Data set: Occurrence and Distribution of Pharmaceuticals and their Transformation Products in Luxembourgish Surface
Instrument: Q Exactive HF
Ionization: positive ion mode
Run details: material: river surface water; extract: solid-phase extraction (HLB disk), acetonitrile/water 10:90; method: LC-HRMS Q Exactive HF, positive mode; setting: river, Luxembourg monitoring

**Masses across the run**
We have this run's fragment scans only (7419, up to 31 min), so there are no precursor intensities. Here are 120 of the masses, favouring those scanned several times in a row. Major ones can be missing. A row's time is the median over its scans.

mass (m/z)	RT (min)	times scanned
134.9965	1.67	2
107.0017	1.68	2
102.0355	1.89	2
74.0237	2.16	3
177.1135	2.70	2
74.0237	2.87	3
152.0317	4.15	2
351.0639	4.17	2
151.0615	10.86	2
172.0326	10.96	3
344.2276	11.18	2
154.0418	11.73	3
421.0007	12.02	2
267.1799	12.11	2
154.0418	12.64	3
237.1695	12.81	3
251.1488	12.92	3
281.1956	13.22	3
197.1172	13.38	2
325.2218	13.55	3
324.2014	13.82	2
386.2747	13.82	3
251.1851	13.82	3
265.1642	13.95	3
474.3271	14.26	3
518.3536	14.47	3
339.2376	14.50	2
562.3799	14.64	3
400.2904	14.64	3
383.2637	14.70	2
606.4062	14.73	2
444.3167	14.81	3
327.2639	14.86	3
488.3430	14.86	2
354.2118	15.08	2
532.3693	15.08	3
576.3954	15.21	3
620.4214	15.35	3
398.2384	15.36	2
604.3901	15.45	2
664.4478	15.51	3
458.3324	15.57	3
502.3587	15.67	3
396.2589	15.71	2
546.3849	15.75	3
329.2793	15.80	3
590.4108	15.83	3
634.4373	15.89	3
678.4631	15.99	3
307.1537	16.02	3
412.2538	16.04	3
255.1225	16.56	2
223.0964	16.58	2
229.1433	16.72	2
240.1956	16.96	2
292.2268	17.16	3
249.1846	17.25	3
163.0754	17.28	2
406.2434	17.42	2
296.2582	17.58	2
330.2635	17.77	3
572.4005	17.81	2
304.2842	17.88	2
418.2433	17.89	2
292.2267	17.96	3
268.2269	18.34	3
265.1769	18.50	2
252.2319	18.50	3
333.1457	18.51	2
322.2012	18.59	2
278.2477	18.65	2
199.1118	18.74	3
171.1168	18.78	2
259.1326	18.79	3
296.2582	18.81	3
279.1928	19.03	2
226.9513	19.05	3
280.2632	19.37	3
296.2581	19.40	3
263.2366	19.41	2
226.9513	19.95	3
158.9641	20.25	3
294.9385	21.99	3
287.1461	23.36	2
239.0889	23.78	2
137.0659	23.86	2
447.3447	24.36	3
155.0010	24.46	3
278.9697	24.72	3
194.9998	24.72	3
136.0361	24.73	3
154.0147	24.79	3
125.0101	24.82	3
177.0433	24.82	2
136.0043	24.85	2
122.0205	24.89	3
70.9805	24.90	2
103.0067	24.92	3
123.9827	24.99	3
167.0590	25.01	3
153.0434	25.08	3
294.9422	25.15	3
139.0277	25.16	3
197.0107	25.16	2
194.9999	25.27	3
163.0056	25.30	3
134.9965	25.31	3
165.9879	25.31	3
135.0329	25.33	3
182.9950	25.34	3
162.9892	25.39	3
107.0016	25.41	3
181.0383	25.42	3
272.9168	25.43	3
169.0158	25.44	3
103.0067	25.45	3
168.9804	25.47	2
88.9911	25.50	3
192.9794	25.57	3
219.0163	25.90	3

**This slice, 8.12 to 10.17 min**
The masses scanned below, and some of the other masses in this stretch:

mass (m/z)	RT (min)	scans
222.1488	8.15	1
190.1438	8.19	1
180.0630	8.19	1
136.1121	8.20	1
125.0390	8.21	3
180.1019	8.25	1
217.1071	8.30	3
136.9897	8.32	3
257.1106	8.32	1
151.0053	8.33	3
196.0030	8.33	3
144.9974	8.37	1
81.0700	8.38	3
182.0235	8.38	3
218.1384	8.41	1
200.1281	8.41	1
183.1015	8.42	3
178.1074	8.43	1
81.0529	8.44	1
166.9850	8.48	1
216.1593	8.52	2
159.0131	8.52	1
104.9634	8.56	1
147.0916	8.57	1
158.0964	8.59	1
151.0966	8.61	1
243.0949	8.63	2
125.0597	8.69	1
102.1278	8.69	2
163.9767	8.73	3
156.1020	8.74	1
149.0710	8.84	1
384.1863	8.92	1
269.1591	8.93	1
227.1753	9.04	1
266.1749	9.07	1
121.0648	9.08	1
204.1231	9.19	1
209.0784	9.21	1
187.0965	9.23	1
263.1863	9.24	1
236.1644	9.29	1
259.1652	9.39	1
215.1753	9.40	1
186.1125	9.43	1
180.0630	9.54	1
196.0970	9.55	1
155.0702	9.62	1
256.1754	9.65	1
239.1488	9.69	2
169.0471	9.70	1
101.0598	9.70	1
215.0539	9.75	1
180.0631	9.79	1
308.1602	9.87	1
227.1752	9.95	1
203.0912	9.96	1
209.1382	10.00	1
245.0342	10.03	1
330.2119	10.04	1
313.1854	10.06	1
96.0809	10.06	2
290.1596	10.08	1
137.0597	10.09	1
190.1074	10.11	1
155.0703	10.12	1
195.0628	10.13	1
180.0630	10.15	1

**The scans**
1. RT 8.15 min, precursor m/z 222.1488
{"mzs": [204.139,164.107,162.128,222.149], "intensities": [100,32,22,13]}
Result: Ion formula C13H20NO2+; adduct and structure open. Confidence 1.00.
Peak formulas, by exact mass:
222.149 C13H20NO2+ (precursor)
204.139 C13H18NO+ (H2O lost)
164.107 C10H14NO+ (C3H6O lost)
162.128 C11H16N+ (C2H4O2 lost)

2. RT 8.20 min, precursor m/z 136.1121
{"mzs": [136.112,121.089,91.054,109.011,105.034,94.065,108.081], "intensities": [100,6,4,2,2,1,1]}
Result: Ion formula C9H14N+; adduct and structure open. Confidence 1.00.
Peak formulas, by exact mass:
136.112 C9H14N+ (precursor)
121.089 C8H11N+•
108.081 C7H10N+ (C2H4 lost)
94.065 C6H8N+ (C3H6 lost)
91.054 C7H7+ (C2H7N lost)

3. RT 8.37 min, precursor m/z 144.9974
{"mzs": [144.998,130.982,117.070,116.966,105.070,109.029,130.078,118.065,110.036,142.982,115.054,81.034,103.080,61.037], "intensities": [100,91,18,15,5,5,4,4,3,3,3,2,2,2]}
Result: Likely inorganic or metal-containing ion. Confidence 0.80.

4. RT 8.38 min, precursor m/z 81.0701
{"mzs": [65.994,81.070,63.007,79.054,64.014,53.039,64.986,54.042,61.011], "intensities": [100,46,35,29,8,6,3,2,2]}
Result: Ion formula C6H9+; adduct and structure open. This ion alone may not settle the call.

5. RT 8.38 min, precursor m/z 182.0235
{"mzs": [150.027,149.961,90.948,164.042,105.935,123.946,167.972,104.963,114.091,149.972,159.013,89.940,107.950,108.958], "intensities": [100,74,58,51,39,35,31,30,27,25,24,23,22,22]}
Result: Reads as iron adduct ion (FeC4H14O4+). Confidence 0.90.

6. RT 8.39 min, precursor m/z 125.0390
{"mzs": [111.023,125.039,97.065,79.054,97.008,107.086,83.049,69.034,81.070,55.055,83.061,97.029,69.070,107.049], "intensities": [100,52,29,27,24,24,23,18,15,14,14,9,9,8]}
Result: Neutral losses: C2H4 to 97.008.

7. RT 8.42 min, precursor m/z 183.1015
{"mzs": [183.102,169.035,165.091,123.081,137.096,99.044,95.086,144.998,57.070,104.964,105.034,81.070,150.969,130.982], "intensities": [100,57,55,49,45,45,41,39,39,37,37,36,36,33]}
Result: Ion formula C10H15O3+; adduct and structure open. Confidence 0.99.
Peak formulas, by exact mass:
183.102 C10H15O3+ (precursor)
165.091 C10H13O2+ (H2O lost)
137.096 C9H13O+ (CH2O2 lost)
123.081 C8H11O+ (C2H4O2 lost)
105.034 C7H5O+
99.044 C5H7O2+ (C5H8O lost)
95.086 C7H11+ (C3H4O3 lost)
81.070 C6H9+ (C4H6O3 lost)
57.070 C4H9+ (C6H6O3 lost)

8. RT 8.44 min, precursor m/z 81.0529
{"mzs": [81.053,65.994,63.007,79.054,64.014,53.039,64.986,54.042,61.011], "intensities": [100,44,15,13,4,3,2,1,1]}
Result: Tentative composition C5H6N+. What was isolated is the M+1 isotope of that ion.

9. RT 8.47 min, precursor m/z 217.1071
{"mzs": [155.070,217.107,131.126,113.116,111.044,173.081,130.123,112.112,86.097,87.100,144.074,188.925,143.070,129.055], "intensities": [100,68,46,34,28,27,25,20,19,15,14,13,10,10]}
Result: Tentative composition C9H14N4NaO+.

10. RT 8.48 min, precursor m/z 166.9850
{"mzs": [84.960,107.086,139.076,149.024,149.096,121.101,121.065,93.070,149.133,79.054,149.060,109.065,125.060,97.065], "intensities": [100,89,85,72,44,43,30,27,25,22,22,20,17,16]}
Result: Unknown.

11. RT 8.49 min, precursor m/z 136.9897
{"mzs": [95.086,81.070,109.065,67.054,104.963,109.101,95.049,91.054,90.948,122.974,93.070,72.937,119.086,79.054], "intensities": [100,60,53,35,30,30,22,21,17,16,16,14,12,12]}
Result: Reads as iron adduct ion (FeC2H9O3+). This scan alone may not settle the call. Confidence 0.95.

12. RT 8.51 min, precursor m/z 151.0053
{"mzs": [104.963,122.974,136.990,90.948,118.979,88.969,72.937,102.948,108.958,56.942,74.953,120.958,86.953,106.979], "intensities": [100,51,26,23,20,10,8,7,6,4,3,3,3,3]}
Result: Likely inorganic or metal-containing ion. Confidence 0.80.

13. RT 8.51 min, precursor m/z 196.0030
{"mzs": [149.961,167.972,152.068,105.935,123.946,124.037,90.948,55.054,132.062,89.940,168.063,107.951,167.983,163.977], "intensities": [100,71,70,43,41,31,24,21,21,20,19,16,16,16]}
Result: Reads as iron adduct ion (FeC4H12O5+). Confidence 0.97.

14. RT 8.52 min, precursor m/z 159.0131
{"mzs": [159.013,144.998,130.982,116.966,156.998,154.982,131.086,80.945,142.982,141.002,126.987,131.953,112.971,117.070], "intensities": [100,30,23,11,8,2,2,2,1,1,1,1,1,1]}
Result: Neutral losses: C2H4 to 130.982, C3H6 to 116.966.

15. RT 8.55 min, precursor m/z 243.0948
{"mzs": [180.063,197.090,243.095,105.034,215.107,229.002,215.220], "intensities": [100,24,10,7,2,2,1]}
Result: [M+H]+ of C8H13F3N2O3; best candidate, uncertain: N(6)-trifluoroacetyl-lysine, NC(CCCCNC(=O)C(F)(F)F)C(=O)O. Confidence 0.64.
Peak formulas, by exact mass:
243.095 C8H14F3N2O3+ (precursor)
197.090 C7H12F3N2O+ (CH2O2 lost)
180.063 C7H9F3NO+ (CH5NO2 lost)
105.034 C7H5O+
Chance of each structure for C8H13F3N2O3 [M+H]+:
N(6)-trifluoroacetyl-lysine, NC(CCCCNC(=O)C(F)(F)F)C(=O)O, p=0.64
not listed, p=0.36

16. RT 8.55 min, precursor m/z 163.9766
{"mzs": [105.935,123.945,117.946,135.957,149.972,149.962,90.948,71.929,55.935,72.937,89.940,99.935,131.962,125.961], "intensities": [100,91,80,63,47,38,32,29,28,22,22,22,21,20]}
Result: Likely inorganic or metal-containing ion. Confidence 0.80.

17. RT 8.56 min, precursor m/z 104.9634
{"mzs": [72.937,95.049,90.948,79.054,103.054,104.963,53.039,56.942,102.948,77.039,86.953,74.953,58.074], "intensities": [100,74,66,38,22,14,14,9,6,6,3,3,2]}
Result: Reads as iron adduct ion (FeCH5O2+). Confidence 0.97.

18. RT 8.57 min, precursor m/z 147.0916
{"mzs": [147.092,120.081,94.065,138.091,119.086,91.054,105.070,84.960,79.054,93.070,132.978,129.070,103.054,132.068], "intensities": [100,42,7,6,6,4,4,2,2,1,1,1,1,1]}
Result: Ion formula C9H11N2+; adduct and structure open. Confidence 1.00.
Peak formulas, by exact mass:
147.092 C9H11N2+ (precursor)
120.081 C8H10N+ (HCN lost)
105.070 C8H9+ (CH2N2 lost)
94.065 C6H8N+ (C3H3N lost)
91.054 C7H7+ (C2H4N2 lost)
Chance of each structure for C9H12N2O [M+H-H2O]+:
NC(=O)C(N)Cc1ccccc1, p=0.10
not listed, p=0.90

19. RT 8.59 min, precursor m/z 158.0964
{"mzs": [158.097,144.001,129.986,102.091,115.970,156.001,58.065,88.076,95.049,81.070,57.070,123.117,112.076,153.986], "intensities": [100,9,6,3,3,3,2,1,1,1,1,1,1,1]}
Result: Unknown.

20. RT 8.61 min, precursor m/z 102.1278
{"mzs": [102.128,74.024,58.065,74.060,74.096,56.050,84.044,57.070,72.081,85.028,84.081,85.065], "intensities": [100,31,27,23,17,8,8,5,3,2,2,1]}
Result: Likely formula C6H15N ([M+H]+, ion C6H16N+).

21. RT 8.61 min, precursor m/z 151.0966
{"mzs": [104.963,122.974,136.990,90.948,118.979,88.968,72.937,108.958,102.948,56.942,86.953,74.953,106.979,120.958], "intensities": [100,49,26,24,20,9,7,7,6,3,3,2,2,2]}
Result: Likely formula C6H14O4 ([M+H]+, ion C6H15O4+). Much of the strong signal is not assigned to this ion.

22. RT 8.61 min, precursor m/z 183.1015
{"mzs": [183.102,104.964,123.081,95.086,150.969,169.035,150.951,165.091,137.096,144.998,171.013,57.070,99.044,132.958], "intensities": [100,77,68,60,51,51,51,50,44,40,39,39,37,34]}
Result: Likely formula C10H14O3 ([M+H]+, ion C10H15O3+).

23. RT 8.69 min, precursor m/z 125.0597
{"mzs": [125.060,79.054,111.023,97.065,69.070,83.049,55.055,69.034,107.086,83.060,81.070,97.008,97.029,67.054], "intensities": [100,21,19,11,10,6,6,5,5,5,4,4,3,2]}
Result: Ion formula C7H9O2+; adduct and structure open. Confidence 1.00.
Peak formulas, by exact mass:
125.060 C7H9O2+ (precursor)
97.065 C6H9O+ (CO lost)
97.029 C5H5O2+ (C2H4 lost)
83.049 C5H7O+ (C2H2O lost)
81.070 C6H9+ (CO2 lost)
79.054 C6H7+ (CH2O2 lost)
69.070 C5H9+ (C2O2 lost)
69.034 C4H5O+ (C3H4O lost)
67.054 C5H7+ (C2H2O2 lost)
55.055 C4H7+ (C3H2O2 lost)

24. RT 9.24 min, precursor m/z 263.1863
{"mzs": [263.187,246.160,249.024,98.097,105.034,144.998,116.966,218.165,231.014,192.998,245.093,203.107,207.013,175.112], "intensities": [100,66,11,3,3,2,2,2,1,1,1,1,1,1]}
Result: Neutral losses: NH3 to 246.160. Candidate ion formulas, none certain: C14H23N4O+ 0.94. If right, neutral C14H22N4O, [M+H]+. If C14H23N4O+: peaks explained: 246.160 C14H20N3O+, 105.034 C7H5O+, 98.097 C6H12N+.

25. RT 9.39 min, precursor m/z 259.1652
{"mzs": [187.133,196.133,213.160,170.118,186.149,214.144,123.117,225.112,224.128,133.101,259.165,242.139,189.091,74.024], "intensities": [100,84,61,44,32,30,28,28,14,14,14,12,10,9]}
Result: Likely formula C12H22N2O4 ([M+H]+, ion C12H23N2O4+). Confidence 0.88.
Peak formulas, by exact mass:
259.165 C12H23N2O4+ (precursor)
242.139 C12H20NO4+ (NH3 lost)
224.128 C12H18NO3+ (H2O + NH3 lost)
214.144 C11H20NO3+ (CH3NO lost)
213.160 C11H21N2O2+ (CH2O2 lost)
196.133 C11H18NO2+ (CH5NO2 lost)
187.133 C10H19O3+ (C2H4N2O lost)
186.149 C10H20NO2+ (C2H3NO2 lost)
170.118 C9H16NO2+ (C3H7NO2 lost)
133.101 C10H13+
123.117 C9H15+ (C3H8N2O4 lost)
74.024 C2H4NO2+ (C10H19NO2 lost)

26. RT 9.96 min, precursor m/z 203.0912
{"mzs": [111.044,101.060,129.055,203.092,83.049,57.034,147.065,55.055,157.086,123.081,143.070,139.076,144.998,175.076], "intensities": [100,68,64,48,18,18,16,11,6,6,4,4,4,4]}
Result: Likely formula C9H14O5 ([M+H]+, ion C9H15O5+). Confidence 0.70.
Peak formulas, by exact mass:
203.092 C9H15O5+ (precursor)
157.086 C8H13O3+ (CH2O2 lost)
147.065 C6H11O4+ (C3H4O lost)
143.070 C7H11O3+ (C2H4O2 lost)
129.055 C6H9O3+ (C3H6O2 lost)
123.081 C8H11O+ (CH4O4 lost)
111.044 C6H7O2+ (C3H8O3 lost)
101.060 C5H9O2+ (C4H6O3 lost)
83.049 C5H7O+ (C4H8O4 lost)
57.034 C3H5O+ (C6H10O4 lost)
55.055 C4H7+ (C5H8O5 lost)
Chance of each structure:
6-(2,3-dihydroxypropoxy)-6-oxohexanoic acid, O=C(O)CCCCC(=O)OCC(O)CO as [M+H-H2O]+, p=0.09
6-(oxiran-2-ylmethoxy)-6-oxohexanoic acid, O=C(O)CCCCC(=O)OCC1CO1 as [M+H]+, p=0.03
O=C1CCCCC(=O)OCC(O)CO1 as [M+H]+ (in silico), p=0.03
not listed, p=0.85

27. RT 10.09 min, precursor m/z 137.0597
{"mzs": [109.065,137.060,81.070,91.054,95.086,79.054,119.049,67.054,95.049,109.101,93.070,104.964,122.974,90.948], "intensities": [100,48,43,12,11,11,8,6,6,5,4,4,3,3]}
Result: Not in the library, but it fragments like 4-Methylcatechol (Cc1ccc(O)c(O)c1) offset by +12.0000 = +C. Likely C8H8O2, observed as [M+H]+. Treat the relationship as a lead only.
Peak formulas, by exact mass:
137.060 C8H9O2+ (precursor)
119.049 C8H7O+ (H2O lost)
109.065 C7H9O+ (CO lost)
95.049 C6H7O+ (C2H2O lost)
93.070 C7H9+ (CO2 lost)
91.054 C7H7+ (CH2O2 lost)
81.070 C6H9+ (C2O2 lost)
79.054 C6H7+ (C2H2O2 lost)
67.054 C5H7+ (C3H2O2 lost)

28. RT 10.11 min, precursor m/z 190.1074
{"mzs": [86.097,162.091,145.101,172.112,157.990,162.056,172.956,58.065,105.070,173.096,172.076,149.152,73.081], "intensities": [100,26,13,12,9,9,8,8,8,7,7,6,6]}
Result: Ion formula C8H16NO4+; adduct and structure open. Confidence 0.93.
Peak formulas, by exact mass:
86.097 C5H12N+ (C3H4O4 lost)
58.065 C3H8N+ (C5H8O4 lost)

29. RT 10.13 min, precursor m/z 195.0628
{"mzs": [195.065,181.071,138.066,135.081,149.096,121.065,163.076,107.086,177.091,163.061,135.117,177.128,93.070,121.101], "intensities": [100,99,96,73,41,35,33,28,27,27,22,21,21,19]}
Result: Tentative composition C8H12NaO4+. This ion alone may not settle the call.

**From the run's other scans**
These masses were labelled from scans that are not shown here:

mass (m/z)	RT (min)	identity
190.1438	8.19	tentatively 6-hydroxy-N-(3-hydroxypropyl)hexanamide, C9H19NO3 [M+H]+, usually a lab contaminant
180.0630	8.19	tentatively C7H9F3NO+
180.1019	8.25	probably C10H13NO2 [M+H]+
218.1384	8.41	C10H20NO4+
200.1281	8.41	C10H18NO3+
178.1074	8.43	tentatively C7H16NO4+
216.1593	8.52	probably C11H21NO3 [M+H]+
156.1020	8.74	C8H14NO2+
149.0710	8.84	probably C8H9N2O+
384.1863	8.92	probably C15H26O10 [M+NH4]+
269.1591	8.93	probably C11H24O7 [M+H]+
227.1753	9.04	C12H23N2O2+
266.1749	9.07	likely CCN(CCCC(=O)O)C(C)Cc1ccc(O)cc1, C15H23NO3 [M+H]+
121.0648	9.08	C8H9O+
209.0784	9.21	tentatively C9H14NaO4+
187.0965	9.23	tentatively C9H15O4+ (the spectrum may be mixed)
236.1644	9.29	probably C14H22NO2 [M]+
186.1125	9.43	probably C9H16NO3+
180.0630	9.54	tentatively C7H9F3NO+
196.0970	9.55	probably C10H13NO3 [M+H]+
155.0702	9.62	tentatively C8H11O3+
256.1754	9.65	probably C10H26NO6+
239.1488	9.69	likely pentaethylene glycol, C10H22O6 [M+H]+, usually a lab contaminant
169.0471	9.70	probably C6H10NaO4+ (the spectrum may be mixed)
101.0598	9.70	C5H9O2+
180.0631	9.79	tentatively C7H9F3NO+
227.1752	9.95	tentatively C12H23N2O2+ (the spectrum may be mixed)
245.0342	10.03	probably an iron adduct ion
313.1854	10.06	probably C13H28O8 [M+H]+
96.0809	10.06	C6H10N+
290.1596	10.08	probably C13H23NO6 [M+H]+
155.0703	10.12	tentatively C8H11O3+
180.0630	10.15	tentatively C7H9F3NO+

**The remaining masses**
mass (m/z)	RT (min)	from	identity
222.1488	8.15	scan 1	C13H20NO2+
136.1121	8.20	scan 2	C9H14N+
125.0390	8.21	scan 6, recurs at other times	no label (perhaps background, or a peak's tail)
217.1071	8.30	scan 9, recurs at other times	tentatively C9H14N4NaO+ (perhaps background, or a peak's tail)
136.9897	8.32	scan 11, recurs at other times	probably an iron adduct ion (perhaps background, or a peak's tail)
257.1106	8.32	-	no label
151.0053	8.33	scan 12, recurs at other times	probably an inorganic or metal-containing ion (perhaps background, or a peak's tail)
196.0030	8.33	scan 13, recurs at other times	probably an iron adduct ion (perhaps background, or a peak's tail)
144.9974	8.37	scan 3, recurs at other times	probably an inorganic or metal-containing ion (perhaps background, or a peak's tail)
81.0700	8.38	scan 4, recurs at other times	probably C6H9+ (perhaps background, or a peak's tail)
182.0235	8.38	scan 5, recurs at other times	probably an iron adduct ion (perhaps background, or a peak's tail)
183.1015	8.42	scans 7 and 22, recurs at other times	probably C10H14O3 [M+H]+ (perhaps background, or a peak's tail)
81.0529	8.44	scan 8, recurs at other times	perhaps an isotope peak of C5H6N+ (perhaps background, or a peak's tail)
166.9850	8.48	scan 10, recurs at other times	no label (perhaps background, or a peak's tail)
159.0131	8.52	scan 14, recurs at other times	no label (perhaps background, or a peak's tail)
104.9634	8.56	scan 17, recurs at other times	probably an iron adduct ion (perhaps background, or a peak's tail)
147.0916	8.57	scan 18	C9H11N2+
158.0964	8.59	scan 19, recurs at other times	no label (perhaps background, or a peak's tail)
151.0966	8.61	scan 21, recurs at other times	probably C6H14O4 [M+H]+ (the spectrum may be mixed) (perhaps background, or a peak's tail)
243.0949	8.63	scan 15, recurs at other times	tentatively N(6)-trifluoroacetyl-lysine, C8H13F3N2O3 [M+H]+ (perhaps background, or a peak's tail)
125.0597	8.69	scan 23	C7H9O2+
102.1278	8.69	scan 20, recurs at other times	probably C6H15N [M+H]+ (perhaps background, or a peak's tail)
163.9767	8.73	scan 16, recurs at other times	probably an inorganic or metal-containing ion (perhaps background, or a peak's tail)
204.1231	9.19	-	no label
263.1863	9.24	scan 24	no label
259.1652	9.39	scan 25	probably C12H22N2O4 [M+H]+
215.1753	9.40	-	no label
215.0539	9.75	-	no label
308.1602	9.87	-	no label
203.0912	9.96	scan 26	probably C9H14O5 [M+H]+
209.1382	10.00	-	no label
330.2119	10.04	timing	probably [M+NH4]+ of the molecule that gives 313.1854 (C13H28O8)
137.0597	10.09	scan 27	probably C8H8O2 [M+H]+
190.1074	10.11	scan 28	C8H16NO4+
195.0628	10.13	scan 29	tentatively C8H12NaO4+

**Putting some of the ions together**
- At 10.06 min, 2 masses probably come from one molecule, C13H28O8: 313.1854 [M+H]+ and 330.2119 [M+NH4]+.